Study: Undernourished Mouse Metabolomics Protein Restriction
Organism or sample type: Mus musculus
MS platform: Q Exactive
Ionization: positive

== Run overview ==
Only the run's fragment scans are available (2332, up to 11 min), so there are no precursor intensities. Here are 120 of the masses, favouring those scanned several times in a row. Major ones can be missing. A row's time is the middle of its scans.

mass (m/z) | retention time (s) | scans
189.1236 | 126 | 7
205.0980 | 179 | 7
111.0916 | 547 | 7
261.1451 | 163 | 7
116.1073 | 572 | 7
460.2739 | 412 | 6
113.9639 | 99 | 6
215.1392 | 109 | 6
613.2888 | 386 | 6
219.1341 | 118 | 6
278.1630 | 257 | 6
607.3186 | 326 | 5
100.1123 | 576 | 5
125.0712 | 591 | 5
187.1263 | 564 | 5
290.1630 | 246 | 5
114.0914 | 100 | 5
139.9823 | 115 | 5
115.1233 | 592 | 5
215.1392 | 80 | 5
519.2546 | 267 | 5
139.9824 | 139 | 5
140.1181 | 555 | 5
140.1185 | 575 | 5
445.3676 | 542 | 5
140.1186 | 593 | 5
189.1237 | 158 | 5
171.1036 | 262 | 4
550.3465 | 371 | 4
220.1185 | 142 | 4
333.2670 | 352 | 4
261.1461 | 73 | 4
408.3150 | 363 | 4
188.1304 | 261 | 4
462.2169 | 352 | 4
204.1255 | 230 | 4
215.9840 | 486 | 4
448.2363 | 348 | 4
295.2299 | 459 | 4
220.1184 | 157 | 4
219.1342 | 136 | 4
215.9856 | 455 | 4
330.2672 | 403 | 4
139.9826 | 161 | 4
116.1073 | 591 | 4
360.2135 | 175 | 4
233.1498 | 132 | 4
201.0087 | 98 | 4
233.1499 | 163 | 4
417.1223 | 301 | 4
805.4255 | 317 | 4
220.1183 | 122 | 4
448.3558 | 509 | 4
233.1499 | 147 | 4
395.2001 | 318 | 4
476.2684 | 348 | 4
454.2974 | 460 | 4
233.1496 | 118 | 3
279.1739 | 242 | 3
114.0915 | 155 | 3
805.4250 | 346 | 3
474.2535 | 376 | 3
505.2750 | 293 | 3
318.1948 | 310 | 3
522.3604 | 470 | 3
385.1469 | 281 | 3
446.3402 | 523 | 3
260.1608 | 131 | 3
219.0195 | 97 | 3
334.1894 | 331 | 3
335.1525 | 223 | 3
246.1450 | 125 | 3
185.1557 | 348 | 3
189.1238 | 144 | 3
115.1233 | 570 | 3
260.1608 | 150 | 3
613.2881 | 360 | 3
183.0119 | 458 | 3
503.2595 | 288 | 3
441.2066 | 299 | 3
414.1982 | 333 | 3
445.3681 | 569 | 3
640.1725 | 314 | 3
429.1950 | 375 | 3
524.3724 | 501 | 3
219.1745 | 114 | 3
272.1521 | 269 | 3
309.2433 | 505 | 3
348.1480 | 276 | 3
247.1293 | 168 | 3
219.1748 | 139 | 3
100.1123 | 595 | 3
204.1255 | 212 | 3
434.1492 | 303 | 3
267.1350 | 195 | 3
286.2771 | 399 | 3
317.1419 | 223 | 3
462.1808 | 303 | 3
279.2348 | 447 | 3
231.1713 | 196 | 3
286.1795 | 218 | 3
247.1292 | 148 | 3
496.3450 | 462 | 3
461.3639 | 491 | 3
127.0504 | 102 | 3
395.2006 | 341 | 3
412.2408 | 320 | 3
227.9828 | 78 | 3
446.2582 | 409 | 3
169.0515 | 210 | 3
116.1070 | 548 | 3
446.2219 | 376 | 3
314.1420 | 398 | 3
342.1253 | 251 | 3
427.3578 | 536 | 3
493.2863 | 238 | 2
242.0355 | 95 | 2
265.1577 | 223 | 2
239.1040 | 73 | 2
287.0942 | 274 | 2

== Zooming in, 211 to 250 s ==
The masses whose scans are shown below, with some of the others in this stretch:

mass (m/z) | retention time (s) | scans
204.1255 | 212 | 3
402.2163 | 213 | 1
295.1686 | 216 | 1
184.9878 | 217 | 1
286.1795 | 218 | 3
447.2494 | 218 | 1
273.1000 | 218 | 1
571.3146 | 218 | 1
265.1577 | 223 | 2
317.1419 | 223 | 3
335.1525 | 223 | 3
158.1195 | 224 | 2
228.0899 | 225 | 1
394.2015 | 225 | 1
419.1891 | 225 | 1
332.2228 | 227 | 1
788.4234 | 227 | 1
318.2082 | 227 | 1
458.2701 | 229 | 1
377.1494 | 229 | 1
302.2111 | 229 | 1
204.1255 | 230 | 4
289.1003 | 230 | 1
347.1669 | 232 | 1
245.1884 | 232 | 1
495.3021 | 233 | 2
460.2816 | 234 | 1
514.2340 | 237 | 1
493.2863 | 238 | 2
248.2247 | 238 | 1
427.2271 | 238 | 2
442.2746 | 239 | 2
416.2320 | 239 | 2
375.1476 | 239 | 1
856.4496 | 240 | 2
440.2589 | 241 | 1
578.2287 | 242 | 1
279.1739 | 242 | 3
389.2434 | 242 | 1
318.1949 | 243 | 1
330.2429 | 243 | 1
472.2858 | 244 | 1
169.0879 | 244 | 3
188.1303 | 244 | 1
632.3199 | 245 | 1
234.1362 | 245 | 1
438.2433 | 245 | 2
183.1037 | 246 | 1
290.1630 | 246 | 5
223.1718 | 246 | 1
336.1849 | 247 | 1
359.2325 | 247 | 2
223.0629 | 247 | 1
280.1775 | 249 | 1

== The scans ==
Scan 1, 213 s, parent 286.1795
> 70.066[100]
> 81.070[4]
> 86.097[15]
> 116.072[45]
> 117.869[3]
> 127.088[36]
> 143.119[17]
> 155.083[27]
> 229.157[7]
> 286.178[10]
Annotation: Likely formula C13H23N3O4 ([M+H]+, ion C13H24N3O4+). This scan alone may not settle the call.
Structure candidates for C13H23N3O4 [M+H]+, most likely first:
- Gly-Ile-Pro, CCC(C)C(NC(=O)CN)C(=O)N1CCCC1C(=O)O 0.33
- Gly-Leu-Pro, CC(C)CC(NC(=O)CN)C(=O)N1CCCC1C(=O)O 0.03
- other 0.64
Annotated peaks:
- m/z 286.178 C13H24N3O4+ precursor
- m/z 229.157 C11H21N2O3+ (loss of C2H3NO)
- m/z 155.083 C7H11N2O2+
- m/z 143.119 C7H15N2O+
- m/z 127.088 C6H11N2O+
- m/z 116.072 C5H10NO2+
- m/z 86.097 C5H12N+
- m/z 81.070 C6H9+
- m/z 70.066 C4H8N+

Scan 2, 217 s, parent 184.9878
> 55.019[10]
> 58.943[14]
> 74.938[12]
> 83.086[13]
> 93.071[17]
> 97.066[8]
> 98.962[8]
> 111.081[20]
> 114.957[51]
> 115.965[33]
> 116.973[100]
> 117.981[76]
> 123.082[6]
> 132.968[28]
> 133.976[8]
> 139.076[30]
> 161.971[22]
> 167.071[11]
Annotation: Reads as inorganic or metal-containing ion.

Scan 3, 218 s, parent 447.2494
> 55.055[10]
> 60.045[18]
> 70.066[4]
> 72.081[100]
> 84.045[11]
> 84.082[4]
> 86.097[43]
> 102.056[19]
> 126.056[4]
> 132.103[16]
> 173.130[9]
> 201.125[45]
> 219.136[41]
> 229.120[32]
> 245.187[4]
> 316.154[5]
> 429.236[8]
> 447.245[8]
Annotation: Likely formula C19H34N4O8 ([M+H]+, ion C19H35N4O8+). This scan alone may not settle the call.
Annotated peaks:
- m/z 447.245 C19H35N4O8+ precursor
- m/z 429.236 C19H33N4O7+ (loss of H2O)
- m/z 245.187 C12H25N2O3+
- m/z 229.120 C10H17N2O4+
- m/z 201.125 C9H17N2O3+
- m/z 173.130 C8H17N2O2+
- m/z 132.103 C6H14NO2+
- m/z 102.056 C4H8NO2+
- m/z 86.097 C5H12N+
- m/z 84.045 C4H6NO+
- m/z 72.081 C4H10N+
- m/z 60.045 C2H6NO+
- m/z 55.055 C4H7+

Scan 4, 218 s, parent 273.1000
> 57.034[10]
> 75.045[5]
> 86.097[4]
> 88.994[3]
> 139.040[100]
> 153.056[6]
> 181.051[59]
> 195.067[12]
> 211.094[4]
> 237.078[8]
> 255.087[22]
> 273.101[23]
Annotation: Likely formula C12H16O7 ([M+H]+, ion C12H17O7+).
Annotated peaks:
- m/z 273.101 C12H17O7+ precursor
- m/z 255.087 C12H15O6+ (loss of H2O)
- m/z 237.078 C12H13O5+ (loss of 2 H2O)
- m/z 195.067 C10H11O4+ (loss of C2H6O3)
- m/z 181.051 C9H9O4+ (loss of C3H8O3)
- m/z 153.056 C8H9O3+
- m/z 139.040 C7H7O3+
- m/z 75.045 C3H7O2+
- m/z 57.034 C3H5O+

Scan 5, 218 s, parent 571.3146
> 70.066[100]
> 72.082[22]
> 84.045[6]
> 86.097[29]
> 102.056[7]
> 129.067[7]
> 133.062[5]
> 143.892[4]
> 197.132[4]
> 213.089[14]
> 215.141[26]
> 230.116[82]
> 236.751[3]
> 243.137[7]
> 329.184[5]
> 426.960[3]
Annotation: Low-mass fragments fit 102.056 C4H8NO2+, 86.097 C5H12N+, 84.045 C4H6NO+, 72.082 C4H10N+, 70.066 C4H8N+. Often a marker: 86.097 (leucine or isoleucine immonium), 70.066 (proline immonium); isomers are possible. No confident formula. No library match.

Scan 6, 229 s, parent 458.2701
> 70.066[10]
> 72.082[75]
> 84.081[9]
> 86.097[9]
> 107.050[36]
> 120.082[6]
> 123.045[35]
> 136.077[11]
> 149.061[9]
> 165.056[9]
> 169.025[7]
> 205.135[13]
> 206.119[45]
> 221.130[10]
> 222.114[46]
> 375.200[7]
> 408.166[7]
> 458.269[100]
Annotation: Likely formula C25H35N3O5 ([M+H]+, ion C25H36N3O5+). Class: Phenols.
Annotated peaks:
- m/z 458.269 C25H36N3O5+ precursor
- m/z 222.114 C12H16NO3+
- m/z 221.130 C12H17N2O2+
- m/z 206.119 C12H16NO2+
- m/z 205.135 C12H17N2O+
- m/z 169.025 C6H5N2O4+
- m/z 165.056 C9H9O3+
- m/z 149.061 C9H9O2+
- m/z 136.077 C8H10NO+
- m/z 123.045 C7H7O2+
- m/z 120.082 C8H10N+
- m/z 107.050 C7H7O+
- m/z 86.097 C5H12N+
- m/z 84.081 C5H10N+
- m/z 72.082 C4H10N+
- m/z 70.066 C4H8N+

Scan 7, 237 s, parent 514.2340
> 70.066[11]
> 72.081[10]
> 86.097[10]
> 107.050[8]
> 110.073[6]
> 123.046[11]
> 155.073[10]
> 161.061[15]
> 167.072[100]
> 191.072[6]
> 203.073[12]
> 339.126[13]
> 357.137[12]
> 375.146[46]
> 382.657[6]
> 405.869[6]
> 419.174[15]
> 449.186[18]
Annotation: Likely formula C24H32O11 ([M+NH4]+, ion C24H36NO11+).
Annotated peaks:
- m/z 449.186 C23H29O9+
- m/z 419.174 C22H27O8+
- m/z 357.137 C13H25O11+
- m/z 339.126 C13H23O10+
- m/z 191.072 C11H11O3+
- m/z 167.072 C9H11O3+
- m/z 161.061 C10H9O2+
- m/z 123.046 C7H7O2+
- m/z 107.050 C7H7O+

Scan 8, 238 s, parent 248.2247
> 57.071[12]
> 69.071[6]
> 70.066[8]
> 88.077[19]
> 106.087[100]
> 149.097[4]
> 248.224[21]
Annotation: Likely formula C13H29NO3 ([M+H]+, ion C13H30NO3+).
Annotated peaks:
- m/z 248.224 C13H30NO3+ precursor
- m/z 106.087 C4H12NO2+
- m/z 88.077 C4H10NO+
- m/z 70.066 C4H8N+
- m/z 69.071 C5H9+
- m/z 57.071 C4H9+

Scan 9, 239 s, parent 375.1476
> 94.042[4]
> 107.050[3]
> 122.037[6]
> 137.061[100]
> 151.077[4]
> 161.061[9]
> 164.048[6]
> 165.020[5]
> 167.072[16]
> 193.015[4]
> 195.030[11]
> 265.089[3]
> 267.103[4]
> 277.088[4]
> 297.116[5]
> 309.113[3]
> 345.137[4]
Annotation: Ion formula C20H23O7+; adduct and structure open. This scan alone may not settle the call.
Annotated peaks:
- m/z 345.137 C19H21O6+ (loss of CH2O)
- m/z 297.116 C18H17O4+ (loss of C2H6O3)
- m/z 277.088 C18H13O3+
- m/z 195.030 C9H7O5+
- m/z 167.072 C9H11O3+
- m/z 165.020 C8H5O4+
- m/z 161.061 C10H9O2+
- m/z 137.061 C8H9O2+

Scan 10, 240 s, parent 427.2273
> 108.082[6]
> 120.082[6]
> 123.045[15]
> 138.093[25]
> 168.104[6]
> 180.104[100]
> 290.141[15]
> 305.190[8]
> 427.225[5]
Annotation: Ion formula C24H31N2O5+; adduct and structure open.
Annotated peaks:
- m/z 427.225 C24H31N2O5+ precursor
- m/z 290.141 C16H20NO4+
- m/z 180.104 C10H14NO2+
- m/z 168.104 C9H14NO2+
- m/z 138.093 C8H12NO+
- m/z 123.045 C7H7O2+
- m/z 120.082 C8H10N+
- m/z 108.082 C7H10N+

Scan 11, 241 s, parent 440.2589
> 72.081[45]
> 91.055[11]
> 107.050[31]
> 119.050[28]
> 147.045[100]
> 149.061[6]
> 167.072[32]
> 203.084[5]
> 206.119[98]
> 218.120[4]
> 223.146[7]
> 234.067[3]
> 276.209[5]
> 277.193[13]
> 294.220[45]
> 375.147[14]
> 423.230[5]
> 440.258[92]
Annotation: Likely formula C25H33N3O4 ([M+H]+, ion C25H34N3O4+). Class: Cinnamic acids and derivatives.
Structure candidates for C25H33N3O4 [M+H]+, most likely first:
- O=C(C=Cc1ccc(O)cc1)NCCCCNCCCNC(=O)CCc1ccc(O)cc1 (in silico) 0.10
- NCCCCN(CCCNC(=O)CCc1ccc(O)cc1)C(=O)C=Cc1ccc(O)cc1 (in silico) 0.08
- other 0.82
Annotated peaks:
- m/z 440.258 C25H34N3O4+ precursor
- m/z 423.230 C25H31N2O4+ (loss of NH3)
- m/z 276.209 C16H26N3O+
- m/z 223.146 C12H19N2O2+
- m/z 218.120 C13H16NO2+
- m/z 206.119 C12H16NO2+
- m/z 167.072 C9H11O3+
- m/z 149.061 C9H9O2+
- m/z 147.045 C9H7O2+
- m/z 119.050 C8H7O+
- m/z 107.050 C7H7O+
- m/z 91.055 C7H7+
- m/z 72.081 C4H10N+

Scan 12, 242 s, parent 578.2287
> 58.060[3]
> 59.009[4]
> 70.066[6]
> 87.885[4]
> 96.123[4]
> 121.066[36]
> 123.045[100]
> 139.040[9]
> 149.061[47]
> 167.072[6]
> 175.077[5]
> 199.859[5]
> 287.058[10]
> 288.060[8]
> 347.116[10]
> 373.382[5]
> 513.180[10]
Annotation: Tentative composition C28H36NO12+.
Annotated peaks:
- m/z 513.180 C27H29O10+
- m/z 288.060 C7H14NO11+
- m/z 287.058 C15H11O6+
- m/z 175.077 C11H11O2+
- m/z 167.072 C9H11O3+
- m/z 149.061 C9H9O2+
- m/z 139.040 C7H7O3+
- m/z 123.045 C7H7O2+
- m/z 121.066 C8H9O+

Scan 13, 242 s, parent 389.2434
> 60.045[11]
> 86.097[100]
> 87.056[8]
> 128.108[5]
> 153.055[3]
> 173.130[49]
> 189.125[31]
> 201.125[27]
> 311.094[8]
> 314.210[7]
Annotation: Likely formula C17H32N4O6 ([M+H]+, ion C17H33N4O6+).
Annotated peaks:
- m/z 314.210 C15H28N3O4+ (loss of C2H5NO2)
- m/z 201.125 C9H17N2O3+
- m/z 189.125 C8H17N2O3+
- m/z 173.130 C8H17N2O2+
- m/z 128.108 C7H14NO+
- m/z 87.056 C3H7N2O+
- m/z 86.097 C5H12N+
- m/z 60.045 C2H6NO+

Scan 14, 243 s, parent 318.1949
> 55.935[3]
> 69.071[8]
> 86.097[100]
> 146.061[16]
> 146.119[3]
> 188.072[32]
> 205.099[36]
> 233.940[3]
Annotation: Low-mass fragments fit 86.097 C5H12N+, 69.071 C5H9+. Often a marker: 86.097 (leucine or isoleucine immonium); isomers are possible. No confident formula. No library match.

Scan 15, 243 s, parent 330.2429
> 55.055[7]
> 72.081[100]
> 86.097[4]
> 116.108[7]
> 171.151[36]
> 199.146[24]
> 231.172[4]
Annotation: Likely formula C16H31N3O4 ([M+H]+, ion C16H32N3O4+). This scan alone may not settle the call.
Annotated peaks:
- m/z 231.172 C11H23N2O3+ (loss of C5H9NO)
- m/z 199.146 C10H19N2O2+
- m/z 171.151 C9H19N2O+
- m/z 116.108 C6H14NO+
- m/z 72.081 C4H10N+
- m/z 55.055 C4H7+

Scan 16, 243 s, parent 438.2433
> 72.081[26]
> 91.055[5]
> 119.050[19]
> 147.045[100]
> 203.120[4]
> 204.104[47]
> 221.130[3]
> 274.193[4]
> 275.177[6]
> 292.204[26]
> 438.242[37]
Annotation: [M+H]+ of C25H31N3O4; best candidate, uncertain: Dicoumaroyl Spermidine, O=C(C=Cc1ccc(O)cc1)NCCCCNCCCNC(=O)C=Cc1ccc(O)cc1.
Structure candidates for C25H31N3O4 [M+H]+, most likely first:
- Dicoumaroyl Spermidine, O=C(C=Cc1ccc(O)cc1)NCCCCNCCCNC(=O)C=Cc1ccc(O)cc1 0.53
- O=C1CC(c2ccc(O)cc2)NCCCN(C(=O)C=Cc2ccc(O)cc2)CCCCN1 0.09
- O=C1CC(c2ccc(O)cc2)NCCCCN(C(=O)C=Cc2ccc(O)cc2)CCCN1 (in silico) 0.03
- other 0.35
Annotated peaks:
- m/z 438.242 C25H32N3O4+ precursor
- m/z 274.193 C16H24N3O+
- m/z 204.104 C12H14NO2+
- m/z 147.045 C9H7O2+
- m/z 119.050 C8H7O+
- m/z 91.055 C7H7+
- m/z 72.081 C4H10N+

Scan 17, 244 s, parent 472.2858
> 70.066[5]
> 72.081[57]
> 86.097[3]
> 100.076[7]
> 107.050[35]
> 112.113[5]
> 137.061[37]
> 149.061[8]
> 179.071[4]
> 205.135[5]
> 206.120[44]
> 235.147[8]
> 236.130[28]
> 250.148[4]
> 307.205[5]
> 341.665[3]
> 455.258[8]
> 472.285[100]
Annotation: Likely formula C26H37N3O5 ([M+H]+, ion C26H38N3O5+). Class: Phenols. This scan alone may not settle the call.
Structure candidates for C26H37N3O5 [M+H]+, most likely first:
- COc1cc(CCC(=O)NCCCN(CCCCN)C(=O)CCc2ccc(O)cc2)ccc1O (in silico) 0.10
- COc1cc(CCC(=O)N(CCCCN)CCCNC(=O)CCc2ccc(O)cc2)ccc1O (in silico) 0.04
- other 0.86
Annotated peaks:
- m/z 472.285 C26H38N3O5+ precursor
- m/z 455.258 C26H35N2O5+ (loss of NH3)
- m/z 236.130 C13H18NO3+
- m/z 206.120 C12H16NO2+
- m/z 205.135 C12H17N2O+
- m/z 179.071 C10H11O3+
- m/z 149.061 C9H9O2+
- m/z 137.061 C8H9O2+
- m/z 112.113 C7H14N+
- m/z 107.050 C7H7O+
- m/z 100.076 C5H10NO+
- m/z 86.097 C5H12N+
- m/z 72.081 C4H10N+
- m/z 70.066 C4H8N+

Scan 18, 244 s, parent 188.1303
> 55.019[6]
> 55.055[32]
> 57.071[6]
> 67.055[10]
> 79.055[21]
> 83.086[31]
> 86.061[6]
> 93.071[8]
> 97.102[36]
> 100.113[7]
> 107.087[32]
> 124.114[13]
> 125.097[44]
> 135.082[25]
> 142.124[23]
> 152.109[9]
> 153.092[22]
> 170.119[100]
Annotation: [M+H]+ of C9H17NO3; best candidate, uncertain: 9-amino-9-oxononanoic acid, NC(=O)CCCCCCCC(=O)O. Class: Fatty Acyls.
Structure candidates for C9H17NO3 [M+H]+, most likely first:
- 9-amino-9-oxononanoic acid, NC(=O)CCCCCCCC(=O)O 0.52
- 8-amino-7-oxononanoic acid, CC(N)C(=O)CCCCCC(=O)O 0.07
- 8-amino-2-methyl-8-oxooctanoic acid, CC(CCCCCC(N)=O)C(=O)O 0.05
- other 0.36
Annotated peaks:
- m/z 170.119 C9H16NO2+ (loss of H2O)
- m/z 153.092 C9H13O2+ (loss of H2O + NH3)
- m/z 152.109 C9H14NO+ (loss of 2 H2O)
- m/z 142.124 C8H16NO+ (loss of CH2O2)
- m/z 135.082 C9H11O+ (loss of 2 H2O + NH3)
- m/z 125.097 C8H13O+ (loss of CH5NO2)
- m/z 124.114 C8H14N+ (loss of CH2O2 + H2O)
- m/z 107.087 C8H11+
- m/z 100.113 C6H14N+ (loss of C3H4O3)
- m/z 97.102 C7H13+ (loss of C2H5NO3)
- m/z 93.071 C7H9+
- m/z 86.061 C4H8NO+
- m/z 83.086 C6H11+
- m/z 79.055 C6H7+
- m/z 67.055 C5H7+
- m/z 57.071 C4H9+
- m/z 55.055 C4H7+
- m/z 55.019 C3H3O+

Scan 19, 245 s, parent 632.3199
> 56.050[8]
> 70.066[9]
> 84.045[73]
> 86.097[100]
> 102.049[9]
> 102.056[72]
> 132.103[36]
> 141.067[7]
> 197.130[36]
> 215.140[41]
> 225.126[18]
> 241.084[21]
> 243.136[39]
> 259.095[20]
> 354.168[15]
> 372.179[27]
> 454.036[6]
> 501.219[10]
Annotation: Likely formula C27H45N5O12 ([M+H]+, ion C27H46N5O12+). This scan alone may not settle the call.
Annotated peaks:
- m/z 372.179 C16H26N3O7+
- m/z 354.168 C16H24N3O6+
- m/z 215.140 C10H19N2O3+
- m/z 197.130 C10H17N2O2+
- m/z 141.067 C6H9N2O2+
- m/z 132.103 C6H14NO2+
- m/z 102.056 C4H8NO2+
- m/z 86.097 C5H12N+
- m/z 84.045 C4H6NO+
- m/z 70.066 C4H8N+
- m/z 56.050 C3H6N+

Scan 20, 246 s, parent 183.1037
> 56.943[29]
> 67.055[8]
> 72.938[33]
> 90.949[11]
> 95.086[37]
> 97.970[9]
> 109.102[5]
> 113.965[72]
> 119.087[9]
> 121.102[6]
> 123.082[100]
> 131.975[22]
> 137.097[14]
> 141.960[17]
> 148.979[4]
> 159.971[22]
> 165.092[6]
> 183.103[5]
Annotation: Tentative composition C10H15O3+. This scan alone may not settle the call. Much of the strong signal is not assigned to this ion.

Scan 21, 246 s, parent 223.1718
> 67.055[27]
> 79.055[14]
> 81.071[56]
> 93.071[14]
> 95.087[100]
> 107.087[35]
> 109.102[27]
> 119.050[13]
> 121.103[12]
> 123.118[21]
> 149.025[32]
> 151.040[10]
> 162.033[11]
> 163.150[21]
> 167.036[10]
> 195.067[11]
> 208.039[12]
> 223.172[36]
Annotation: Ion formula C14H23O2+; adduct and structure open. This scan alone may not settle the call.
Annotated peaks:
- m/z 223.172 C14H23O2+ precursor
- m/z 163.150 C12H19+ (loss of C2H4O2)
- m/z 123.118 C9H15+
- m/z 121.103 C9H13+
- m/z 119.050 C8H7O+
- m/z 109.102 C8H13+
- m/z 107.087 C8H11+
- m/z 95.087 C7H11+
- m/z 93.071 C7H9+
- m/z 81.071 C6H9+
- m/z 79.055 C6H7+
- m/z 67.055 C5H7+

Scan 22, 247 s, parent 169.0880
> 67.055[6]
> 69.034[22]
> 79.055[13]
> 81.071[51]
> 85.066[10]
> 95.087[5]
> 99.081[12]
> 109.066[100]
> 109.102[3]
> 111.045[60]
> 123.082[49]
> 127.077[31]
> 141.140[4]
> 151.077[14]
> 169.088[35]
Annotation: Ion formula C9H13O3+; adduct and structure open. This scan alone may not settle the call.
Annotated peaks:
- m/z 169.088 C9H13O3+ precursor
- m/z 151.077 C9H11O2+ (loss of H2O)
- m/z 127.077 C7H11O2+ (loss of C2H2O)
- m/z 123.082 C8H11O+ (loss of CH2O2)
- m/z 111.045 C6H7O2+ (loss of C3H6O)
- m/z 109.066 C7H9O+ (loss of C2H4O2)
- m/z 99.081 C6H11O+ (loss of C3H2O2)
- m/z 95.087 C7H11+ (loss of C2H2O3)
- m/z 85.066 C5H9O+ (loss of C4H4O2)
- m/z 81.071 C6H9+ (loss of C3H4O3)
- m/z 79.055 C6H7+ (loss of C3H6O3)
- m/z 69.034 C4H5O+
- m/z 67.055 C5H7+

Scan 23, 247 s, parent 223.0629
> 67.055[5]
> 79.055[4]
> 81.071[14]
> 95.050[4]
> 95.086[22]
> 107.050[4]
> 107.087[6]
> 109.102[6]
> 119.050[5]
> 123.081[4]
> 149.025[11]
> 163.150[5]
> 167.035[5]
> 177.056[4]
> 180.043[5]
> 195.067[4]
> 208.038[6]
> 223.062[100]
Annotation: Ion formula C11H11O5+; adduct and structure open.
Annotated peaks:
- m/z 223.062 C11H11O5+ precursor
- m/z 195.067 C10H11O4+ (loss of CO)
- m/z 177.056 C10H9O3+ (loss of CH2O2)
- m/z 167.035 C8H7O4+ (loss of C3H4O)
- m/z 149.025 C8H5O3+ (loss of C3H6O2)
- m/z 123.081 C8H11O+ (loss of C3O4)
- m/z 119.050 C8H7O+
- m/z 107.087 C8H11+
- m/z 107.050 C7H7O+
- m/z 95.050 C6H7O+
- m/z 79.055 C6H7+
- m/z 67.055 C5H7+

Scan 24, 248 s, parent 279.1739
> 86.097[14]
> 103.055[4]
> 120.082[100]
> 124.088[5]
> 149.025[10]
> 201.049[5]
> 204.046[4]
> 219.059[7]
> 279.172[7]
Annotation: Tentatively H-Ile-Phe, CCC(C)C(N)C(=O)NC(Cc1ccccc1)C(=O)O or a related isomer (C15H22N2O3, [M+H]+). This scan alone may not settle the call.
Structure candidates for C15H22N2O3 [M+H]+, most likely first:
- H-Ile-Phe, CCC(C)C(N)C(=O)NC(Cc1ccccc1)C(=O)O 0.22
- H-Leu-Phe-OH, CC(C)CC(N)C(=O)NC(Cc1ccccc1)C(=O)O 0.14
- other 0.64
Annotated peaks:
- m/z 279.172 C15H23N2O3+ precursor
- m/z 149.025 C8H5O3+
- m/z 120.082 C8H10N+
- m/z 103.055 C8H7+
- m/z 86.097 C5H12N+

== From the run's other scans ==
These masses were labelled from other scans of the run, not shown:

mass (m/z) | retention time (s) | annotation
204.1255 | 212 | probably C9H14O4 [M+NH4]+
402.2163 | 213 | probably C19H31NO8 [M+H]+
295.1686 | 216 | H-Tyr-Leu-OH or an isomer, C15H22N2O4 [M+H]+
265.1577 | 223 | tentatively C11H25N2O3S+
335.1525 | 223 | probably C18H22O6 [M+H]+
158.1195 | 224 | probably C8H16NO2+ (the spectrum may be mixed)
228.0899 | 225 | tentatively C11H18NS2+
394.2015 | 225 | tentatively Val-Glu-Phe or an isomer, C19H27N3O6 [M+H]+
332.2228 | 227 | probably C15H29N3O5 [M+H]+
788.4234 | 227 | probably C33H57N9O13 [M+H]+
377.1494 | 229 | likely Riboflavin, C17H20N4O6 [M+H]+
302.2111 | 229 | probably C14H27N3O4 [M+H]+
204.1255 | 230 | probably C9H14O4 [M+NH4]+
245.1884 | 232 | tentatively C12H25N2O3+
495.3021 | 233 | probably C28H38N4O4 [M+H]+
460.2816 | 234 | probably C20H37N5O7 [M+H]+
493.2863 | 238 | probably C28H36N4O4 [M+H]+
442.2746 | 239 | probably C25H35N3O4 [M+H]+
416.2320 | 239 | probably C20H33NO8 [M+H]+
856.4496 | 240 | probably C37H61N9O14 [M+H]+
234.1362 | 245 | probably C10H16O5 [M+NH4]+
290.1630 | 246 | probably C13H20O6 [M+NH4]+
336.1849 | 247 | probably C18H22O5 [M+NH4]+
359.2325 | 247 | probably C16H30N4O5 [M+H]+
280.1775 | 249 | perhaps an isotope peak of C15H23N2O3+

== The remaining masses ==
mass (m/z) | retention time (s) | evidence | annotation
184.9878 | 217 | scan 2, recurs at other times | probably an inorganic or metal-containing ion (perhaps background, or a peak's tail)
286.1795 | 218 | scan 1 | probably C13H23N3O4 [M+H]+
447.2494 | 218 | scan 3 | probably C19H34N4O8 [M+H]+
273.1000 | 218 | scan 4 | probably C12H16O7 [M+H]+
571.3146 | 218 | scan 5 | unknown
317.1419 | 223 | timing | probably [M+H-H2O]+ of the molecule that gives 335.1525 (C18H22O6)
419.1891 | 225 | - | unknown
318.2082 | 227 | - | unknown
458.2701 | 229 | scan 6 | probably C25H35N3O5 [M+H]+
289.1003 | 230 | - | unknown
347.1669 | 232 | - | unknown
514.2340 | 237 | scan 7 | probably C24H32O11 [M+NH4]+
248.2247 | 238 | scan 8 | probably C13H29NO3 [M+H]+
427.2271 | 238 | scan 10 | C24H31N2O5+
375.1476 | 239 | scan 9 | probably C20H23O7+
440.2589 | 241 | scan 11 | probably C25H33N3O4 [M+H]+
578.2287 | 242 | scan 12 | tentatively C28H36NO12+
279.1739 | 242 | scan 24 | tentatively H-Ile-Phe or an isomer, C15H22N2O3 [M+H]+
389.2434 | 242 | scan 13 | probably C17H32N4O6 [M+H]+
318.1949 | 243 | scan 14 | unknown
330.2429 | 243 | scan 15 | probably C16H31N3O4 [M+H]+
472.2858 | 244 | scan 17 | probably C26H37N3O5 [M+H]+
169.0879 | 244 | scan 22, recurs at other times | probably C9H13O3+ (perhaps background, or a peak's tail)
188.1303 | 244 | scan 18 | tentatively 9-amino-9-oxononanoic acid, C9H17NO3 [M+H]+
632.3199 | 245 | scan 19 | probably C27H45N5O12 [M+H]+
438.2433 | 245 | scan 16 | tentatively Dicoumaroyl Spermidine, C25H31N3O4 [M+H]+
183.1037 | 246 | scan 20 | tentatively C10H15O3+ (the spectrum may be mixed)
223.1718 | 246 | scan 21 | probably C14H23O2+
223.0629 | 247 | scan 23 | C11H11O5+

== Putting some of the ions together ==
- At 223 s, 2 masses probably come from one molecule, C18H22O6: 335.1525 [M+H]+ and 317.1419 [M+H-H2O]+.